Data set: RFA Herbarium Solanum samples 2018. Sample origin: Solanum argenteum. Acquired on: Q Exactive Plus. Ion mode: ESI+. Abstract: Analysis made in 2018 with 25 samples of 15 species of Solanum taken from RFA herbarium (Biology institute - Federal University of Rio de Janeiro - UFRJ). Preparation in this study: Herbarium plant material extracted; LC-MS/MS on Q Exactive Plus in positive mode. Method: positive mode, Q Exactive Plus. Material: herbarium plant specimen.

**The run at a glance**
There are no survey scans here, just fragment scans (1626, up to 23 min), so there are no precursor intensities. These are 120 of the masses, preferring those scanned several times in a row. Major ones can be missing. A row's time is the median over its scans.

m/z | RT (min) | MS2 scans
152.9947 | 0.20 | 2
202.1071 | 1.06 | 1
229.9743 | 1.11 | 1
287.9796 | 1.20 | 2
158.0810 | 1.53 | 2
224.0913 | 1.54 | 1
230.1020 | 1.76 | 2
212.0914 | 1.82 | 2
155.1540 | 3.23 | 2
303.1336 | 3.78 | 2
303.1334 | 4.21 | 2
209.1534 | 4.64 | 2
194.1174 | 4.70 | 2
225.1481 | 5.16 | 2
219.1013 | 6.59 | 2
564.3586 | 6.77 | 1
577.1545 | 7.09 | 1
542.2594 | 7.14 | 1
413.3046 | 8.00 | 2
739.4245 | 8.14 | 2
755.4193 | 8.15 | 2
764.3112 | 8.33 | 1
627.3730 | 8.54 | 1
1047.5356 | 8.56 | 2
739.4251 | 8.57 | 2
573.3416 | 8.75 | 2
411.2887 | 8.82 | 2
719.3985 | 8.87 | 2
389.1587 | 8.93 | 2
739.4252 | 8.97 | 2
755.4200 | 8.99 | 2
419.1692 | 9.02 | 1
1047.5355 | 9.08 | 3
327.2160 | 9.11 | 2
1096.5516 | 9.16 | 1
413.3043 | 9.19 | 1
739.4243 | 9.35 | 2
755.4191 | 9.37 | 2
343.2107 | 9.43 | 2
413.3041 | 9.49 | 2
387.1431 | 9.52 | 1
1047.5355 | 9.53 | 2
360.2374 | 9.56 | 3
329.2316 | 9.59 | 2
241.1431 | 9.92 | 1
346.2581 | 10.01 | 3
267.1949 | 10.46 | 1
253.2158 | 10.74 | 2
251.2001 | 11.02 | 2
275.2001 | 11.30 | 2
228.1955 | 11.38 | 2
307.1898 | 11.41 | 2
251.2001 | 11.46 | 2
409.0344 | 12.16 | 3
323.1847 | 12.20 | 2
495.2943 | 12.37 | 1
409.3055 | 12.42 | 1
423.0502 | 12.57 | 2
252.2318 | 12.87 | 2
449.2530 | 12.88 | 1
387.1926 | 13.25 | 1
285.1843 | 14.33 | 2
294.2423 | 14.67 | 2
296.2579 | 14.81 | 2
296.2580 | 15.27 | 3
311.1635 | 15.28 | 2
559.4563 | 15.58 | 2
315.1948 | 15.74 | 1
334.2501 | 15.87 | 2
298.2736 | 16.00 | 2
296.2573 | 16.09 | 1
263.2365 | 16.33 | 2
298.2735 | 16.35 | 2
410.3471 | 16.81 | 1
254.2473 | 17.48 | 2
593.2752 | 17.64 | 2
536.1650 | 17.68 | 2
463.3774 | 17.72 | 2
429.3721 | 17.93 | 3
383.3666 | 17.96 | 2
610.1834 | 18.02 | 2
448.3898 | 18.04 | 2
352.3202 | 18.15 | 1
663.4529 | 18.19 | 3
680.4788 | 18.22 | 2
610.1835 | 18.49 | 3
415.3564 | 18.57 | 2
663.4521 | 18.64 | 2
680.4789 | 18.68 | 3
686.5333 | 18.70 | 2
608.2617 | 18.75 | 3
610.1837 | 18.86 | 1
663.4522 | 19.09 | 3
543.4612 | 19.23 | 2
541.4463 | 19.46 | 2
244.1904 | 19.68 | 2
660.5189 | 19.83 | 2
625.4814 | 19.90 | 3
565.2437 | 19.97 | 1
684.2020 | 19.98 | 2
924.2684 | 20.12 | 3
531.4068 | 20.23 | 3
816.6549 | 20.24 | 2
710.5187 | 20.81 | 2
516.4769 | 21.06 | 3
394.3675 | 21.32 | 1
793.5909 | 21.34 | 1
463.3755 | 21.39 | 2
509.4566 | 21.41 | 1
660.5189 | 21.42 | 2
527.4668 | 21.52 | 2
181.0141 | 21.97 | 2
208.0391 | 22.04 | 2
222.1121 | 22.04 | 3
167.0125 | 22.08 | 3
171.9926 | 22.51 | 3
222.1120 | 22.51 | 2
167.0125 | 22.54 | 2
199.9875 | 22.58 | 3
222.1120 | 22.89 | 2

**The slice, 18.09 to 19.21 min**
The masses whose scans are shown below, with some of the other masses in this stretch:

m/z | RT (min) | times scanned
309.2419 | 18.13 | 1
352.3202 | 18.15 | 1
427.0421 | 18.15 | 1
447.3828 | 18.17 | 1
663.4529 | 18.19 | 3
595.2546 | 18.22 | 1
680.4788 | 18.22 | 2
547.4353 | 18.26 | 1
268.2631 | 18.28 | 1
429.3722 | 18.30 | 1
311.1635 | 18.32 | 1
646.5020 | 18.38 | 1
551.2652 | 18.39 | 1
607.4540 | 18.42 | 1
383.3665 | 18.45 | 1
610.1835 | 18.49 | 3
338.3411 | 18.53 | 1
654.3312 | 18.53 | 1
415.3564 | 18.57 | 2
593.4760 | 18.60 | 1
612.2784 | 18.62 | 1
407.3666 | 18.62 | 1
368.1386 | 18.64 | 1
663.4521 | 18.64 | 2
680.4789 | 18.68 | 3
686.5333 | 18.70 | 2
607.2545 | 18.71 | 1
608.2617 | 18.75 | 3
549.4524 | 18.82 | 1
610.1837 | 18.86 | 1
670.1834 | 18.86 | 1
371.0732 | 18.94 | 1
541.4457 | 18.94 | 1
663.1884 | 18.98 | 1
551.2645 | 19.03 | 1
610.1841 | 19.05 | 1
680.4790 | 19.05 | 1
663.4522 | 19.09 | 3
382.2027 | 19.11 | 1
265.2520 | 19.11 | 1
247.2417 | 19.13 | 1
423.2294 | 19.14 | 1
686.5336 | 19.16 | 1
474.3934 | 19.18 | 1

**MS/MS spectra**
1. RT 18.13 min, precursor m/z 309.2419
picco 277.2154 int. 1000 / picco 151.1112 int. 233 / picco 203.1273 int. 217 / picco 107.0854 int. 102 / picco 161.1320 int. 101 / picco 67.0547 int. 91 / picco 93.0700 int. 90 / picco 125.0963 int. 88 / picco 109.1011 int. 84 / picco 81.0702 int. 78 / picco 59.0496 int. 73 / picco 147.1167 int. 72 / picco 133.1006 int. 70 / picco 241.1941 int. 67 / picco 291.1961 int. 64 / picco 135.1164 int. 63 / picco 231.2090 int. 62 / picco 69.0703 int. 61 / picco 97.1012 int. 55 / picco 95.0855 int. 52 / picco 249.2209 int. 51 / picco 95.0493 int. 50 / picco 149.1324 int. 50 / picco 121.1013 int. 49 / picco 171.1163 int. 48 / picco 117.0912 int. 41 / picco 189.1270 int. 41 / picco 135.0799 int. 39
Ion formula C19H33O3+; adduct and structure open. Confidence 1.00. Likely class: Fatty Acyls.
Annotated peaks: 277.2154 C18H29O2+ | 249.2209 C17H29O+ | 241.1941 C18H25+ | 161.1320 C12H17+ | 151.1112 C10H15O+ | 149.1324 C11H17+ | 147.1167 C11H15+ | 135.1164 C10H15+ | 133.1006 C10H13+ | 125.0963 C8H13O+ | 121.1013 C9H13+ | 117.0912 C6H13O2+ | 109.1011 C8H13+ | 107.0854 C8H11+ | 97.1012 C7H13+ | 95.0855 C7H11+ | 95.0493 C6H7O+ | 93.0700 C7H9+ | 81.0702 C6H9+ | 69.0703 C5H9+ | 67.0547 C5H7+ | 59.0496 C3H7O+

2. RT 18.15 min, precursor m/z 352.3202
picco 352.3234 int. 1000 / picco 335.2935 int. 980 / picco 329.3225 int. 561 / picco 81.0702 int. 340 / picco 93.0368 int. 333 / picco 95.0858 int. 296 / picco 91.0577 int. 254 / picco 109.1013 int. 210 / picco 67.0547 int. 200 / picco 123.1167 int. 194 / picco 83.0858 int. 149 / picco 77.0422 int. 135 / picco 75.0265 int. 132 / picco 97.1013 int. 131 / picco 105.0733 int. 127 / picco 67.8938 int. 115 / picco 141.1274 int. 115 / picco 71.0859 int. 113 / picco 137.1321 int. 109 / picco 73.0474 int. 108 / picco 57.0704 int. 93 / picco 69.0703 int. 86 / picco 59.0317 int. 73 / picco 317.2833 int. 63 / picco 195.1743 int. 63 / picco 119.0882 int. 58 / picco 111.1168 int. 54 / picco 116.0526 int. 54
Mass differences fit NH3 to 335.2935. By mass alone: 141.1274 C9H17O+, 137.1321 C10H17+, 123.1167 C9H15+, 111.1168 C8H15+, 109.1013 C8H13+, 97.1013 C7H13+, 95.0858 C7H11+, 83.0858 C6H11+, 81.0702 C6H9+, 71.0859 C5H11+. Formula: undetermined. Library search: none.

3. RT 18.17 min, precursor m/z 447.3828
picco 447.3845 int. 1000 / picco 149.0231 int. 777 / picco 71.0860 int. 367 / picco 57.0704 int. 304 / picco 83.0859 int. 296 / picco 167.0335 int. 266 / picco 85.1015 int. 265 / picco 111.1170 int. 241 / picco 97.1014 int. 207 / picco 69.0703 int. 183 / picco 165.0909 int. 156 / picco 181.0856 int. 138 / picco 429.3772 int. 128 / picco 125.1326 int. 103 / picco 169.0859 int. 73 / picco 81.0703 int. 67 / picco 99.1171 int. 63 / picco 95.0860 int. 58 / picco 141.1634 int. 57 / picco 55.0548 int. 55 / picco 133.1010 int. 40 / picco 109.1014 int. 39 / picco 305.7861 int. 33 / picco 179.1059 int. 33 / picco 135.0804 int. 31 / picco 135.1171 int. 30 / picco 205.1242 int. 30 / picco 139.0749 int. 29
Ion formula C29H51O3+; adduct and structure open. Confidence 1.00.
Annotated peaks: 447.3845 precursor | 181.0856 C10H13O3+ | 179.1059 C11H15O2+ | 169.0859 C9H13O3+ | 165.0909 C10H13O2+ | 141.1634 C10H21+ | 133.1010 C10H13+ | 125.1326 C9H17+ | 111.1170 C8H15+ | 109.1014 C8H13+ | 99.1171 C7H15+ | 97.1014 C7H13+ | 95.0860 C7H11+ | 85.1015 C6H13+ | 83.0859 C6H11+ | 81.0703 C6H9+ | 71.0860 C5H11+ | 69.0703 C5H9+ | 57.0704 C4H9+ | 55.0548 C4H7+

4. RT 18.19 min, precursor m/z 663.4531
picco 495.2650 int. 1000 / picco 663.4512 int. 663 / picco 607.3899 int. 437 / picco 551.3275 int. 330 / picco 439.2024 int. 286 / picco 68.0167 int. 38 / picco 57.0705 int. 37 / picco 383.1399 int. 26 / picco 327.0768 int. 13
Level 2: Tris(2,4-di-tert-butylphenyl)phosphate | C42H63O4P | [M+H]+ | CC(C)(C)c1ccc(OP(=O)(Oc2ccc(C(C)(C)C)cc2C(C)(C)C)Oc2ccc(C(C)(C)C)cc2C(C)(C)C)c(C(C)(C)C)c1.
Annotated peaks: 663.4512 precursor | 607.3899 C38H56O4P+ | 551.3275 C34H48O4P+ | 495.2650 C30H40O4P+ | 439.2024 C26H32O4P+ | 383.1399 C22H24O4P+

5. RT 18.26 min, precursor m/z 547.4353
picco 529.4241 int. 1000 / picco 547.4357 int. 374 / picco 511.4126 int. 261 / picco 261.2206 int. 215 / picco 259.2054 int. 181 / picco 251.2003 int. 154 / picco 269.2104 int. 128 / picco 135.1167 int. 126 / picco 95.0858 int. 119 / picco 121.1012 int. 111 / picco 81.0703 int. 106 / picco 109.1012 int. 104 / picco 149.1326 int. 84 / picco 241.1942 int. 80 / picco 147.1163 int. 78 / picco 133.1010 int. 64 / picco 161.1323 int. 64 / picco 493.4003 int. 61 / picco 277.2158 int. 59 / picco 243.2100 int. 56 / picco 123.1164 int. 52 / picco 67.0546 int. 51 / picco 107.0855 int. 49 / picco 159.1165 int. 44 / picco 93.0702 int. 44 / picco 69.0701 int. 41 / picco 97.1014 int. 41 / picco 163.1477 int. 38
Ion formula C34H59O5+; adduct and structure open. Confidence 0.98.
Annotated peaks: 547.4357 precursor | 529.4241 C34H57O4+ | 511.4126 C34H55O3+ | 277.2158 C18H29O2+ | 269.2104 C16H29O3+ | 261.2206 C18H29O+ | 259.2054 C18H27O+ | 251.2003 C16H27O2+ | 243.2100 C18H27+ | 241.1942 C18H25+ | 161.1323 C12H17+ | 159.1165 C12H15+ | 149.1326 C11H17+ | 147.1163 C11H15+ | 135.1167 C10H15+ | 133.1010 C10H13+ | 123.1164 C9H15+ | 121.1012 C9H13+ | 109.1012 C8H13+ | 107.0855 C8H11+ | 97.1014 C7H13+ | 95.0858 C7H11+ | 93.0702 C7H9+ | 81.0703 C6H9+ | 69.0701 C5H9+ | 67.0546 C5H7+

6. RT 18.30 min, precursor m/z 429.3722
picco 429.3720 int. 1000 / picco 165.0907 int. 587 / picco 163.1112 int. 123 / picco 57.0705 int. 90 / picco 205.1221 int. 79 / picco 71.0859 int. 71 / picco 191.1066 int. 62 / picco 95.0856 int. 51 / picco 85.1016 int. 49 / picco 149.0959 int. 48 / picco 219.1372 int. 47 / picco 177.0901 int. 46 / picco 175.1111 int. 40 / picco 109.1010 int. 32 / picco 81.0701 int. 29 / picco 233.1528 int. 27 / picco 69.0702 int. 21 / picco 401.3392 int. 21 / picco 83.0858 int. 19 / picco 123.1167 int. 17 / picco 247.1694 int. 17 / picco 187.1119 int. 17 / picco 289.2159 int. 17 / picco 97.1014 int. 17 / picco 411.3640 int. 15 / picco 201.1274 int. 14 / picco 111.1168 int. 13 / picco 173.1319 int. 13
Ion formula C29H49O2+; adduct and structure open. Confidence 0.99. Likely class: Prenol lipids.
Annotated peaks: 429.3720 precursor | 233.1528 C15H21O2+ | 219.1372 C14H19O2+ | 205.1221 C13H17O2+ | 191.1066 C12H15O2+ | 177.0901 C11H13O2+ | 175.1111 C12H15O+ | 165.0907 C10H13O2+ | 163.1112 C11H15O+ | 149.0959 C10H13O+ | 109.1010 C8H13+ | 95.0856 C7H11+ | 85.1016 C6H13+ | 81.0701 C6H9+ | 71.0859 C5H11+ | 57.0705 C4H9+

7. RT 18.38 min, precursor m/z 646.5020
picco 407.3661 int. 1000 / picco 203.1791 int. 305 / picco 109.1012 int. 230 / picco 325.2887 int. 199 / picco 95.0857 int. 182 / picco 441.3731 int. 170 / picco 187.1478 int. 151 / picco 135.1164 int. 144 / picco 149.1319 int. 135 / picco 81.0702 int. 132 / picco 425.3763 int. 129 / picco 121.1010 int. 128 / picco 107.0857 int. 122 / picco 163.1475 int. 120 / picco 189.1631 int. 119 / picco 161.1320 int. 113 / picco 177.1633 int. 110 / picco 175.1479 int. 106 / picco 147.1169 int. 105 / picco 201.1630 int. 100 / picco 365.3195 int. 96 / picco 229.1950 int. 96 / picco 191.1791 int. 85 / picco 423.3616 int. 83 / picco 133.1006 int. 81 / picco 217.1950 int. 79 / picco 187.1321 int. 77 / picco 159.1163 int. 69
Formula candidates: C39H68NO6+ 0.53. The first would be C39H64O6 as [M+NH4]+. If C39H68NO6+: peaks explained: 441.3731 C30H49O2+, 425.3763 C30H49O+, 423.3616 C30H47O+, 407.3661 C30H47+, 365.3195 C27H41+, 325.2887 C24H37+, 229.1950 C17H25+, 217.1950 C16H25+, 203.1791 C15H23+, 201.1630 C15H21+, 191.1791 C14H23+, 189.1631 C14H21+, 187.1478 C14H19+, 187.1321 C10H19O3+, 177.1633 C13H21+, 175.1479 C13H19+, 163.1475 C12H19+, 161.1320 C12H17+, 159.1163 C12H15+, 149.1319 C11H17+, 147.1169 C11H15+, 135.1164 C10H15+, 133.1006 C10H13+, 121.1010 C9H13+, 109.1012 C8H13+, 107.0857 C8H11+, 95.0857 C7H11+, 81.0702 C6H9+. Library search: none.

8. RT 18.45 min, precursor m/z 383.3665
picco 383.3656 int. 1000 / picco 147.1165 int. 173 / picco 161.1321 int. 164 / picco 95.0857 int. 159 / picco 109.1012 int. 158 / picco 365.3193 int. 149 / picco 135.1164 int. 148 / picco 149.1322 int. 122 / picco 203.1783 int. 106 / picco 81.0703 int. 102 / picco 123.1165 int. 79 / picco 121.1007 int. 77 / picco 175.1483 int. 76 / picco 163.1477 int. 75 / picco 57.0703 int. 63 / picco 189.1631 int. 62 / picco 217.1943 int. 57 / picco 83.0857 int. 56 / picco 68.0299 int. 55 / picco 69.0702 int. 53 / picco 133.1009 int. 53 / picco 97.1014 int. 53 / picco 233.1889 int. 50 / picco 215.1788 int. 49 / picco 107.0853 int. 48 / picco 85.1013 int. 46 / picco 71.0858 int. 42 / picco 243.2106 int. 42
Ion formula C28H47+; adduct and structure open. Confidence 1.00. Likely class: Steroids and steroid derivatives.
Annotated peaks: 383.3656 precursor | 243.2106 C18H27+ | 217.1943 C16H25+ | 215.1788 C16H23+ | 203.1783 C15H23+ | 189.1631 C14H21+ | 175.1483 C13H19+ | 163.1477 C12H19+ | 161.1321 C12H17+ | 149.1322 C11H17+ | 147.1165 C11H15+ | 135.1164 C10H15+ | 133.1009 C10H13+ | 123.1165 C9H15+ | 121.1007 C9H13+ | 109.1012 C8H13+ | 107.0853 C8H11+ | 97.1014 C7H13+ | 95.0857 C7H11+ | 85.1013 C6H13+ | 83.0857 C6H11+ | 81.0703 C6H9+ | 71.0858 C5H11+ | 69.0702 C5H9+ | 57.0703 C4H9+

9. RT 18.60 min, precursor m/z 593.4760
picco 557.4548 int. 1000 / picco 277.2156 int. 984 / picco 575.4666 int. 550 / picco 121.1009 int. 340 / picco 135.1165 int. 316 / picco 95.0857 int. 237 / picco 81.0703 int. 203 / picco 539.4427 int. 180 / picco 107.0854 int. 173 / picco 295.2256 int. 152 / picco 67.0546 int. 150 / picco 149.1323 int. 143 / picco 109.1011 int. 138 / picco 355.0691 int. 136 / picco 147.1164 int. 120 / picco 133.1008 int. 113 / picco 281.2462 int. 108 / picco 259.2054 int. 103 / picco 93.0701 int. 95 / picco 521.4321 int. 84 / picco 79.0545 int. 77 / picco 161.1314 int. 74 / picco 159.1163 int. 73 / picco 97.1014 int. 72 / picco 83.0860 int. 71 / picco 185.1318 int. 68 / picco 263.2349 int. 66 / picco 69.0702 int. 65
Ion formula C36H65O6+; adduct and structure open. Confidence 0.97.
Annotated peaks: 575.4666 C36H63O5+ | 557.4548 C36H61O4+ | 295.2256 C18H31O3+ | 281.2462 C18H33O2+ | 277.2156 C18H29O2+ | 259.2054 C18H27O+ | 185.1318 C14H17+ | 161.1314 C12H17+ | 159.1163 C12H15+ | 149.1323 C11H17+ | 147.1164 C11H15+ | 135.1165 C10H15+ | 133.1008 C10H13+ | 121.1009 C9H13+ | 109.1011 C8H13+ | 107.0854 C8H11+ | 97.1014 C7H13+ | 95.0857 C7H11+ | 93.0701 C7H9+ | 83.0860 C6H11+ | 81.0703 C6H9+ | 79.0545 C6H7+ | 69.0702 C5H9+ | 67.0546 C5H7+

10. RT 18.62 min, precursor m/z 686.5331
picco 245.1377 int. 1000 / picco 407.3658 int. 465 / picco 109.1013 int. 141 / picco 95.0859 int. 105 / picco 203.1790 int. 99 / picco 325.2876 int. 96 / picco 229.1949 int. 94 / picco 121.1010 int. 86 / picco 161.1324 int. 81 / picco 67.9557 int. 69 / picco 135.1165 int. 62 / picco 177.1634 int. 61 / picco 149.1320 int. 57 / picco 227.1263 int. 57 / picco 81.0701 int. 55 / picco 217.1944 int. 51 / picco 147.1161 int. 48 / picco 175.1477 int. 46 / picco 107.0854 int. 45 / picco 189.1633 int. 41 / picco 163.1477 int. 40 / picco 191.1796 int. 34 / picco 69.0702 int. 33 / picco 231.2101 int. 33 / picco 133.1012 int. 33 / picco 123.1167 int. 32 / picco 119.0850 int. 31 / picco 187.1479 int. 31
By mass alone: 161.1324 C12H17+, 149.1320 C11H17+, 135.1165 C10H15+, 121.1010 C9H13+, 109.1013 C8H13+, 81.0701 C6H9+. Formula candidates: C42H72NO6+ 0.42. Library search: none.

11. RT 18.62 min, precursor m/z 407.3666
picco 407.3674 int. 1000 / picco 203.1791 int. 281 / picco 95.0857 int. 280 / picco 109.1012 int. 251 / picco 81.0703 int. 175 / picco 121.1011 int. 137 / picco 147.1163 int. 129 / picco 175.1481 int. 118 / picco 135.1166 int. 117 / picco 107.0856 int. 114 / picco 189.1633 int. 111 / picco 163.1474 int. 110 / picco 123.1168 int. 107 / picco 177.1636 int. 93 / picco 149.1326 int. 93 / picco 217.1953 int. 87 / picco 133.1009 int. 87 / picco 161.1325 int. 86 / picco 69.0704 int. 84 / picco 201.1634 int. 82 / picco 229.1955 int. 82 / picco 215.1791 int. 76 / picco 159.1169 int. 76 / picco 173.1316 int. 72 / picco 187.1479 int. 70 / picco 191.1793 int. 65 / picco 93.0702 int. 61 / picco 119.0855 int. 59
Ion formula C30H47+; adduct and structure open. Confidence 0.96.
Structure candidates for C30H50O2 [M+H-2H2O]+, most likely first: Betulin, C=C(C)C1CCC2(CO)CCC3(C)C(CCC4C5(C)CCC(O)C(C)(C)C5CCC43C)C12 (13%) | something else (87%)
Annotated peaks: 407.3674 precursor | 229.1955 C17H25+ | 217.1953 C16H25+ | 215.1791 C16H23+ | 203.1791 C15H23+ | 201.1634 C15H21+ | 191.1793 C14H23+ | 189.1633 C14H21+ | 187.1479 C14H19+ | 177.1636 C13H21+ | 175.1481 C13H19+ | 173.1316 C13H17+ | 163.1474 C12H19+ | 161.1325 C12H17+ | 159.1169 C12H15+ | 149.1326 C11H17+ | 147.1163 C11H15+ | 135.1166 C10H15+ | 133.1009 C10H13+ | 123.1168 C9H15+ | 121.1011 C9H13+ | 119.0855 C9H11+ | 109.1012 C8H13+ | 107.0856 C8H11+ | 95.0857 C7H11+ | 93.0702 C7H9+ | 81.0703 C6H9+ | 69.0704 C5H9+

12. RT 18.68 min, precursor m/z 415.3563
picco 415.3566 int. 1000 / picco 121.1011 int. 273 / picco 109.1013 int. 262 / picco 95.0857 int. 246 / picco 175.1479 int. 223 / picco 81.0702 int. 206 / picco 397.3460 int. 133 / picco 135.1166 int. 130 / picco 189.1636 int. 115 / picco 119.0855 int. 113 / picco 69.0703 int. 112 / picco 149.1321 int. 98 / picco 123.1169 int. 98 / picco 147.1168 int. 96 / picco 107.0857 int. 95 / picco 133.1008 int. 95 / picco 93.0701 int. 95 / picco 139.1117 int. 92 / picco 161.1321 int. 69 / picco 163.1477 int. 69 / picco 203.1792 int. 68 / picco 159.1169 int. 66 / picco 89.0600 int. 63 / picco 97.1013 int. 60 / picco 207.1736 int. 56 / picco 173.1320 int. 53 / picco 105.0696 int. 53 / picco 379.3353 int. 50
Ion formula C28H47O2+; adduct and structure open. Confidence 1.00.
Annotated peaks: 415.3566 precursor | 397.3460 C28H45O+ | 379.3353 C28H43+ | 207.1736 C14H23O+ | 203.1792 C15H23+ | 189.1636 C14H21+ | 175.1479 C13H19+ | 173.1320 C13H17+ | 163.1477 C12H19+ | 161.1321 C12H17+ | 159.1169 C12H15+ | 149.1321 C11H17+ | 147.1168 C11H15+ | 139.1117 C9H15O+ | 135.1166 C10H15+ | 133.1008 C10H13+ | 123.1169 C9H15+ | 121.1011 C9H13+ | 119.0855 C9H11+ | 109.1013 C8H13+ | 107.0857 C8H11+ | 105.0696 C8H9+ | 97.1013 C7H13+ | 95.0857 C7H11+ | 93.0701 C7H9+ | 81.0702 C6H9+ | 69.0703 C5H9+

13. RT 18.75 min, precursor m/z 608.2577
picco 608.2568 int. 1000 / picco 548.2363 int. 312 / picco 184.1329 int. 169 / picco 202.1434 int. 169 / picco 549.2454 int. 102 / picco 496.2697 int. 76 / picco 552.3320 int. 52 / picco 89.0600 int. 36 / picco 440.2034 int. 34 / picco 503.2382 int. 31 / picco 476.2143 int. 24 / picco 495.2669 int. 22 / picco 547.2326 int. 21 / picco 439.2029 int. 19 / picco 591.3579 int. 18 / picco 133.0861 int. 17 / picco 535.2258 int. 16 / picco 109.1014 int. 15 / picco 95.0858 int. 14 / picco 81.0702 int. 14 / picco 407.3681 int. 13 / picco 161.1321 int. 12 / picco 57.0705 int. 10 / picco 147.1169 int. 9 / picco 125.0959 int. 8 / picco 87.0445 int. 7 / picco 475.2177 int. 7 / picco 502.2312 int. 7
Ion formula probably C35H35N4O6+. What was isolated is the M+1 isotope of that ion.

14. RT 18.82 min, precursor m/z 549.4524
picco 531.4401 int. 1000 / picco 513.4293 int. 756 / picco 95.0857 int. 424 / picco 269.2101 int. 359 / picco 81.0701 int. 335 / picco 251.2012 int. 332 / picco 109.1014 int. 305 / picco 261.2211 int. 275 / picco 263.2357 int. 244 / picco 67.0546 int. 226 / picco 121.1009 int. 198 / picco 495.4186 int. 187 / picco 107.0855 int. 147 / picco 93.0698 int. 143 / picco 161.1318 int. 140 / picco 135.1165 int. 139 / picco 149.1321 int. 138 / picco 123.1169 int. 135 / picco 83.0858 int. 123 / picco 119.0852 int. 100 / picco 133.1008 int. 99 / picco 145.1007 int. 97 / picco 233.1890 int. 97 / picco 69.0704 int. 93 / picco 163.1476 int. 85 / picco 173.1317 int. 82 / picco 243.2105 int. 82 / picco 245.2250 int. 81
C34H61O5+; most likely C34H60O5 as [M+H]+. No structure assigned. Confidence 0.72.
Annotated peaks: 531.4401 C34H59O4+ | 513.4293 C34H57O3+ | 495.4186 C34H55O2+ | 269.2101 C16H29O3+ | 263.2357 C18H31O+ | 261.2211 C18H29O+ | 251.2012 C16H27O2+ | 243.2105 C18H27+ | 233.1890 C16H25O+ | 173.1317 C13H17+ | 163.1476 C12H19+ | 161.1318 C12H17+ | 149.1321 C11H17+ | 145.1007 C11H13+ | 135.1165 C10H15+ | 133.1008 C10H13+ | 123.1169 C9H15+ | 121.1009 C9H13+ | 119.0852 C9H11+ | 109.1014 C8H13+ | 107.0855 C8H11+ | 95.0857 C7H11+ | 93.0698 C7H9+ | 83.0858 C6H11+ | 81.0701 C6H9+ | 69.0704 C5H9+ | 67.0546 C5H7+

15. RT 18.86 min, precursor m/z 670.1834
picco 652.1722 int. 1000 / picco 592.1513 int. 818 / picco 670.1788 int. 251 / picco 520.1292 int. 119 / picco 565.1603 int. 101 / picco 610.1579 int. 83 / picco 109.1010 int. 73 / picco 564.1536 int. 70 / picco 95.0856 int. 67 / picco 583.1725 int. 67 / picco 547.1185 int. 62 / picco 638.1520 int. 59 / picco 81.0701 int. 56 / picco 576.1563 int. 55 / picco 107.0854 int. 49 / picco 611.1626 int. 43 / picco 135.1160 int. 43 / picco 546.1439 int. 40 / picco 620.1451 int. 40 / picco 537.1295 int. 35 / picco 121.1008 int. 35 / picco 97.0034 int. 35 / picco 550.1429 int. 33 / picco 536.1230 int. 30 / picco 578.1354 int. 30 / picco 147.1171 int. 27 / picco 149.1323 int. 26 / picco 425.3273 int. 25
Formula C36H24FN7O6 ([M+H]+), rings plus double bonds: 28. No structure assigned.
Annotated peaks: 670.1788 precursor | 652.1722 C36H23FN7O5+ | 565.1603 C33H21N6O4+ | 107.0854 C8H11+ | 95.0856 C7H11+ | 81.0701 C6H9+

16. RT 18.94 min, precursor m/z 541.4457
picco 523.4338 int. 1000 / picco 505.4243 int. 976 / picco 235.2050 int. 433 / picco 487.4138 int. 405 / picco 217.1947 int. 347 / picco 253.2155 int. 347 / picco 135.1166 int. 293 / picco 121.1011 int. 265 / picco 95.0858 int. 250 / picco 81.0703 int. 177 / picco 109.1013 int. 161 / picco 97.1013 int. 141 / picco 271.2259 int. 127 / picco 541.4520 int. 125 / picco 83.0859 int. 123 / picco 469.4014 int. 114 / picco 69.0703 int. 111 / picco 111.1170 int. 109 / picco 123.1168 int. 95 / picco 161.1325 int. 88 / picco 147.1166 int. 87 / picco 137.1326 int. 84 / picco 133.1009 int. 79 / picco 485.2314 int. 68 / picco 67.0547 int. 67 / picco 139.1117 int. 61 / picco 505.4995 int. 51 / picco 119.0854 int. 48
Ion formula C32H61O6+; adduct and structure open. Confidence 0.94.
Annotated peaks: 541.4520 precursor | 523.4338 C32H59O5+ | 505.4243 C32H57O4+ | 487.4138 C32H55O3+ | 271.2259 C16H31O3+ | 253.2155 C16H29O2+ | 235.2050 C16H27O+ | 217.1947 C16H25+ | 161.1325 C12H17+ | 147.1166 C11H15+ | 139.1117 C9H15O+ | 137.1326 C10H17+ | 135.1166 C10H15+ | 133.1009 C10H13+ | 123.1168 C9H15+ | 121.1011 C9H13+ | 119.0854 C9H11+ | 111.1170 C8H15+ | 109.1013 C8H13+ | 97.1013 C7H13+ | 95.0858 C7H11+ | 83.0859 C6H11+ | 81.0703 C6H9+ | 69.0703 C5H9+ | 67.0547 C5H7+

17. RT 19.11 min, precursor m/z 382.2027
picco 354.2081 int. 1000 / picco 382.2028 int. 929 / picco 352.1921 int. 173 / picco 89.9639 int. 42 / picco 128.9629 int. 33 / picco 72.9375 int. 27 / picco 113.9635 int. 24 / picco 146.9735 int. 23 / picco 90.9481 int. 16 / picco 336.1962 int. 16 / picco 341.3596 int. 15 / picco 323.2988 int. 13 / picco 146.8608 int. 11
Mass differences fit CO to 354.2081, CH2O to 352.1921. Formula: undetermined. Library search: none.

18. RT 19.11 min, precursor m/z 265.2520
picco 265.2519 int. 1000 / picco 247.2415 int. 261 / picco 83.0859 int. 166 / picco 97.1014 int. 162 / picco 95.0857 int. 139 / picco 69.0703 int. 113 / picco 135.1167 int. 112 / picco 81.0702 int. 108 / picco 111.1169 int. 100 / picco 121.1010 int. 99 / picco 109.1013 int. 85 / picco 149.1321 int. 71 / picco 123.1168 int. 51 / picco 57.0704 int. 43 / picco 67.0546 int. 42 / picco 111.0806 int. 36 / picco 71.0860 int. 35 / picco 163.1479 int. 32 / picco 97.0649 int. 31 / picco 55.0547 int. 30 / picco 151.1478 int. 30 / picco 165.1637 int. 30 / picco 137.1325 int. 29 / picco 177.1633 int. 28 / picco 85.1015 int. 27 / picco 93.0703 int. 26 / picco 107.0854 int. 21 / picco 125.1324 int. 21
Lipid FA 18:1 (C18H34O2, [M+H-H2O]+), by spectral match. Class: fatty acid.
Annotated peaks: 265.2519 precursor | 247.2415 C18H31+ | 177.1633 C13H21+ | 165.1637 C12H21+ | 163.1479 C12H19+ | 151.1478 C11H19+ | 149.1321 C11H17+ | 137.1325 C10H17+ | 135.1167 C10H15+ | 125.1324 C9H17+ | 123.1168 C9H15+ | 121.1010 C9H13+ | 111.1169 C8H15+ | 111.0806 C7H11O+ | 109.1013 C8H13+ | 107.0854 C8H11+ | 97.1014 C7H13+ | 97.0649 C6H9O+ | 95.0857 C7H11+ | 93.0703 C7H9+ | 85.1015 C6H13+ | 83.0859 C6H11+ | 81.0702 C6H9+ | 71.0860 C5H11+ | 69.0703 C5H9+ | 67.0546 C5H7+ | 57.0704 C4H9+ | 55.0547 C4H7+

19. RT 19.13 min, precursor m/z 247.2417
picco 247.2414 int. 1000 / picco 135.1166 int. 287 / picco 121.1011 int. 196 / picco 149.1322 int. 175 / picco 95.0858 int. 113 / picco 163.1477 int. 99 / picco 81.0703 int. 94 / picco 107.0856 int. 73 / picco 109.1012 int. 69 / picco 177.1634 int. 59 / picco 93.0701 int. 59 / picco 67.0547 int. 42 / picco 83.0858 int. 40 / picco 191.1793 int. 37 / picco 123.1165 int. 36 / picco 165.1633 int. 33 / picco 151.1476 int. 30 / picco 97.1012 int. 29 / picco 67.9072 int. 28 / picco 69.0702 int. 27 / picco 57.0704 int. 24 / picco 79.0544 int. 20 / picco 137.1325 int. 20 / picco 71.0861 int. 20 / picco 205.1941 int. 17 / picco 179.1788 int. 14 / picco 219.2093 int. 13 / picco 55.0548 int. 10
Appears at about the same time as scan 18, and together they fit one molecule, C18H34O2, as [M+H-H2O]+ there and [M+H-2H2O]+ here. The ion is then C18H31+.
Annotated peaks: 247.2414 precursor | 205.1941 C15H25+ | 191.1793 C14H23+ | 179.1788 C13H23+ | 177.1634 C13H21+ | 165.1633 C12H21+ | 163.1477 C12H19+ | 151.1476 C11H19+ | 149.1322 C11H17+ | 137.1325 C10H17+ | 135.1166 C10H15+ | 123.1165 C9H15+ | 121.1011 C9H13+ | 109.1012 C8H13+ | 107.0856 C8H11+ | 97.1012 C7H13+ | 95.0858 C7H11+ | 93.0701 C7H9+ | 83.0858 C6H11+ | 81.0703 C6H9+ | 79.0544 C6H7+ | 71.0861 C5H11+ | 69.0702 C5H9+ | 67.0547 C5H7+ | 57.0704 C4H9+

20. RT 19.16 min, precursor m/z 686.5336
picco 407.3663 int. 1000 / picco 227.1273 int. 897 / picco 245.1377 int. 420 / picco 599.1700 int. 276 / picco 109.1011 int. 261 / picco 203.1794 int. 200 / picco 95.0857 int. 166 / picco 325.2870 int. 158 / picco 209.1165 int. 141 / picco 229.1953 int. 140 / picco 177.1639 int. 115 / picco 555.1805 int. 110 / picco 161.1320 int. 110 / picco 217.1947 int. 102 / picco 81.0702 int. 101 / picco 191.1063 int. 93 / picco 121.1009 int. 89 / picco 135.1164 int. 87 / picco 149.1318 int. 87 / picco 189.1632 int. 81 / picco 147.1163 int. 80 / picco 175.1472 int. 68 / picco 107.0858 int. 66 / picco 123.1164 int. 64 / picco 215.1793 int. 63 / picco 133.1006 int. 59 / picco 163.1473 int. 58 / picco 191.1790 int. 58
Formula candidates: C42H72NO6+ 0.79. If C42H72NO6+: peaks explained: 407.3663 C30H47+, 245.1377 C12H21O5+, 229.1953 C17H25+, 227.1273 C12H19O4+, 217.1947 C16H25+, 215.1793 C16H23+, 209.1165 C12H17O3+, 203.1794 C15H23+, 191.1790 C14H23+, 191.1063 C12H15O2+, 189.1632 C14H21+, 177.1639 C13H21+, 175.1472 C13H19+, 163.1473 C12H19+, 161.1320 C12H17+, 149.1318 C11H17+, 147.1163 C11H15+, 135.1164 C10H15+, 133.1006 C10H13+, 123.1164 C9H15+, 121.1009 C9H13+, 109.1011 C8H13+, 107.0858 C8H11+, 95.0857 C7H11+, 81.0702 C6H9+. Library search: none.

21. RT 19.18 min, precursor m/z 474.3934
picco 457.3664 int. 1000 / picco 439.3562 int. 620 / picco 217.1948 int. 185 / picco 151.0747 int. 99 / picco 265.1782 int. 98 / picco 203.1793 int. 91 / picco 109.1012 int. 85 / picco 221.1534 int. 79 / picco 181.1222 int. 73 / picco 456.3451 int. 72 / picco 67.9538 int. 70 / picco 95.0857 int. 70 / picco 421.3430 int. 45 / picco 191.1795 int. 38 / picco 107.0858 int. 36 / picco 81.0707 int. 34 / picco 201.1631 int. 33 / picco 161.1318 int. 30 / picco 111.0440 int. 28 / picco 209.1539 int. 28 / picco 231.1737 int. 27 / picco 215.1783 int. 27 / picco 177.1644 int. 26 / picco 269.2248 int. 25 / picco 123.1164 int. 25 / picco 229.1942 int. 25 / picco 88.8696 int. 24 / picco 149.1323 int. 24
Ion formula C30H52NO3+; adduct and structure open. Confidence 1.00.
Annotated peaks: 457.3664 C30H49O3+ | 439.3562 C30H47O2+ | 221.1534 C14H21O2+ | 217.1948 C16H25+ | 203.1793 C15H23+ | 181.1222 C11H17O2+ | 151.0747 C9H11O2+ | 109.1012 C8H13+ | 95.0857 C7H11+

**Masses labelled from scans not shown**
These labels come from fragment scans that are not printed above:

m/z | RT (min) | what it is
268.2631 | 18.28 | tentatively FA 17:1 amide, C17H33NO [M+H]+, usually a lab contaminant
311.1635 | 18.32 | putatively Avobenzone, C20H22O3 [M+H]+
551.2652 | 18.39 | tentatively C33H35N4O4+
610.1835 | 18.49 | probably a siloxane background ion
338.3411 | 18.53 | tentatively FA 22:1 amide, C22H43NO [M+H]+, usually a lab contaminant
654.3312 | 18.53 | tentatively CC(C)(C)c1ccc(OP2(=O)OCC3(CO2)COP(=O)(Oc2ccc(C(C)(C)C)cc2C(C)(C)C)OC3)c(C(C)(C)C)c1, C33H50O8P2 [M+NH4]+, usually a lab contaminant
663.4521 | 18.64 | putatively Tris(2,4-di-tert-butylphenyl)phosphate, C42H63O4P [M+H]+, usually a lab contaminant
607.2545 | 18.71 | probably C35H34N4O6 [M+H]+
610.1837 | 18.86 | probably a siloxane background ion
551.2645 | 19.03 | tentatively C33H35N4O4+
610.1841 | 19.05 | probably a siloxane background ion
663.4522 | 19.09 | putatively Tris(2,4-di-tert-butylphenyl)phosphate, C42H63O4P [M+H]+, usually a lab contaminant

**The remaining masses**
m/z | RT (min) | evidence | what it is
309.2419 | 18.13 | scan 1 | C19H33O3+
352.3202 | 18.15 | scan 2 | not assigned
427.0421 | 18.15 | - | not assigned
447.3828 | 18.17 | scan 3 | C29H51O3+
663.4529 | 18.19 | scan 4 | putatively Tris(2,4-di-tert-butylphenyl)phosphate, C42H63O4P [M+H]+, usually a lab contaminant
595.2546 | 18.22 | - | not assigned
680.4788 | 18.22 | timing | probably [M+NH4]+ of the molecule that gives 663.4529 (putatively Tris(2,4-di-tert-butylphenyl)phosphate), usually a lab contaminant
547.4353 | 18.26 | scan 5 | C34H59O5+
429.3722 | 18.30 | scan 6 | C29H49O2+
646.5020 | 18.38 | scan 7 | not assigned
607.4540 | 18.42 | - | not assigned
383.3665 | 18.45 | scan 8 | C28H47+
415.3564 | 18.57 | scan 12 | C28H47O2+
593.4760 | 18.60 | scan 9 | C36H65O6+
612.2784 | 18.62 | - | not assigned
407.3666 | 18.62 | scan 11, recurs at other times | C30H47+ (perhaps background, or a peak's tail)
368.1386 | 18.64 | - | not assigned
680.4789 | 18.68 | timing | probably [M+NH4]+ of the molecule that gives 663.4521 (putatively Tris(2,4-di-tert-butylphenyl)phosphate), usually a lab contaminant
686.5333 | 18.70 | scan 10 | not assigned
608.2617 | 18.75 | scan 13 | perhaps an isotope peak of C35H35N4O6+
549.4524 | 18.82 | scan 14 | probably C34H60O5 [M+H]+
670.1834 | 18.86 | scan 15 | probably C36H24FN7O6 [M+H]+
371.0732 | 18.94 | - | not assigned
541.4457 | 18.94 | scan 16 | C32H61O6+
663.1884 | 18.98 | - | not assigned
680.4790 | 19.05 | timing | probably [M+NH4]+ of the molecule that gives 663.4522 (putatively Tris(2,4-di-tert-butylphenyl)phosphate), usually a lab contaminant
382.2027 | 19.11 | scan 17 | not assigned
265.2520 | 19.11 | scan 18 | putatively FA 18:1, C18H34O2 [M+H-H2O]+
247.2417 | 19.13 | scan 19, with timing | probably [M+H-2H2O]+ of the molecule that gives 265.2520 (putatively FA 18:1)
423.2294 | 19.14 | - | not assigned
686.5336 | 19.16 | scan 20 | not assigned
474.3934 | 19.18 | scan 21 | C30H52NO3+

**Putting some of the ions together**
- At 18.19 min, 2 masses probably come from one molecule, putatively Tris(2,4-di-tert-butylphenyl)phosphate (C42H63O4P), usually a lab contaminant: 663.4529 [M+H]+ and 680.4788 [M+NH4]+.
- At 18.64 min, 2 masses probably come from one molecule, putatively Tris(2,4-di-tert-butylphenyl)phosphate (C42H63O4P), usually a lab contaminant: 663.4521 [M+H]+ and 680.4789 [M+NH4]+.
- At 19.09 min, 2 masses probably come from one molecule, putatively Tris(2,4-di-tert-butylphenyl)phosphate (C42H63O4P), usually a lab contaminant: 663.4522 [M+H]+ and 680.4790 [M+NH4]+.
- At 19.11 min, 2 masses probably come from one molecule, putatively FA 18:1 (C18H34O2): 265.2520 [M+H-H2O]+ and 247.2417 [M+H-2H2O]+.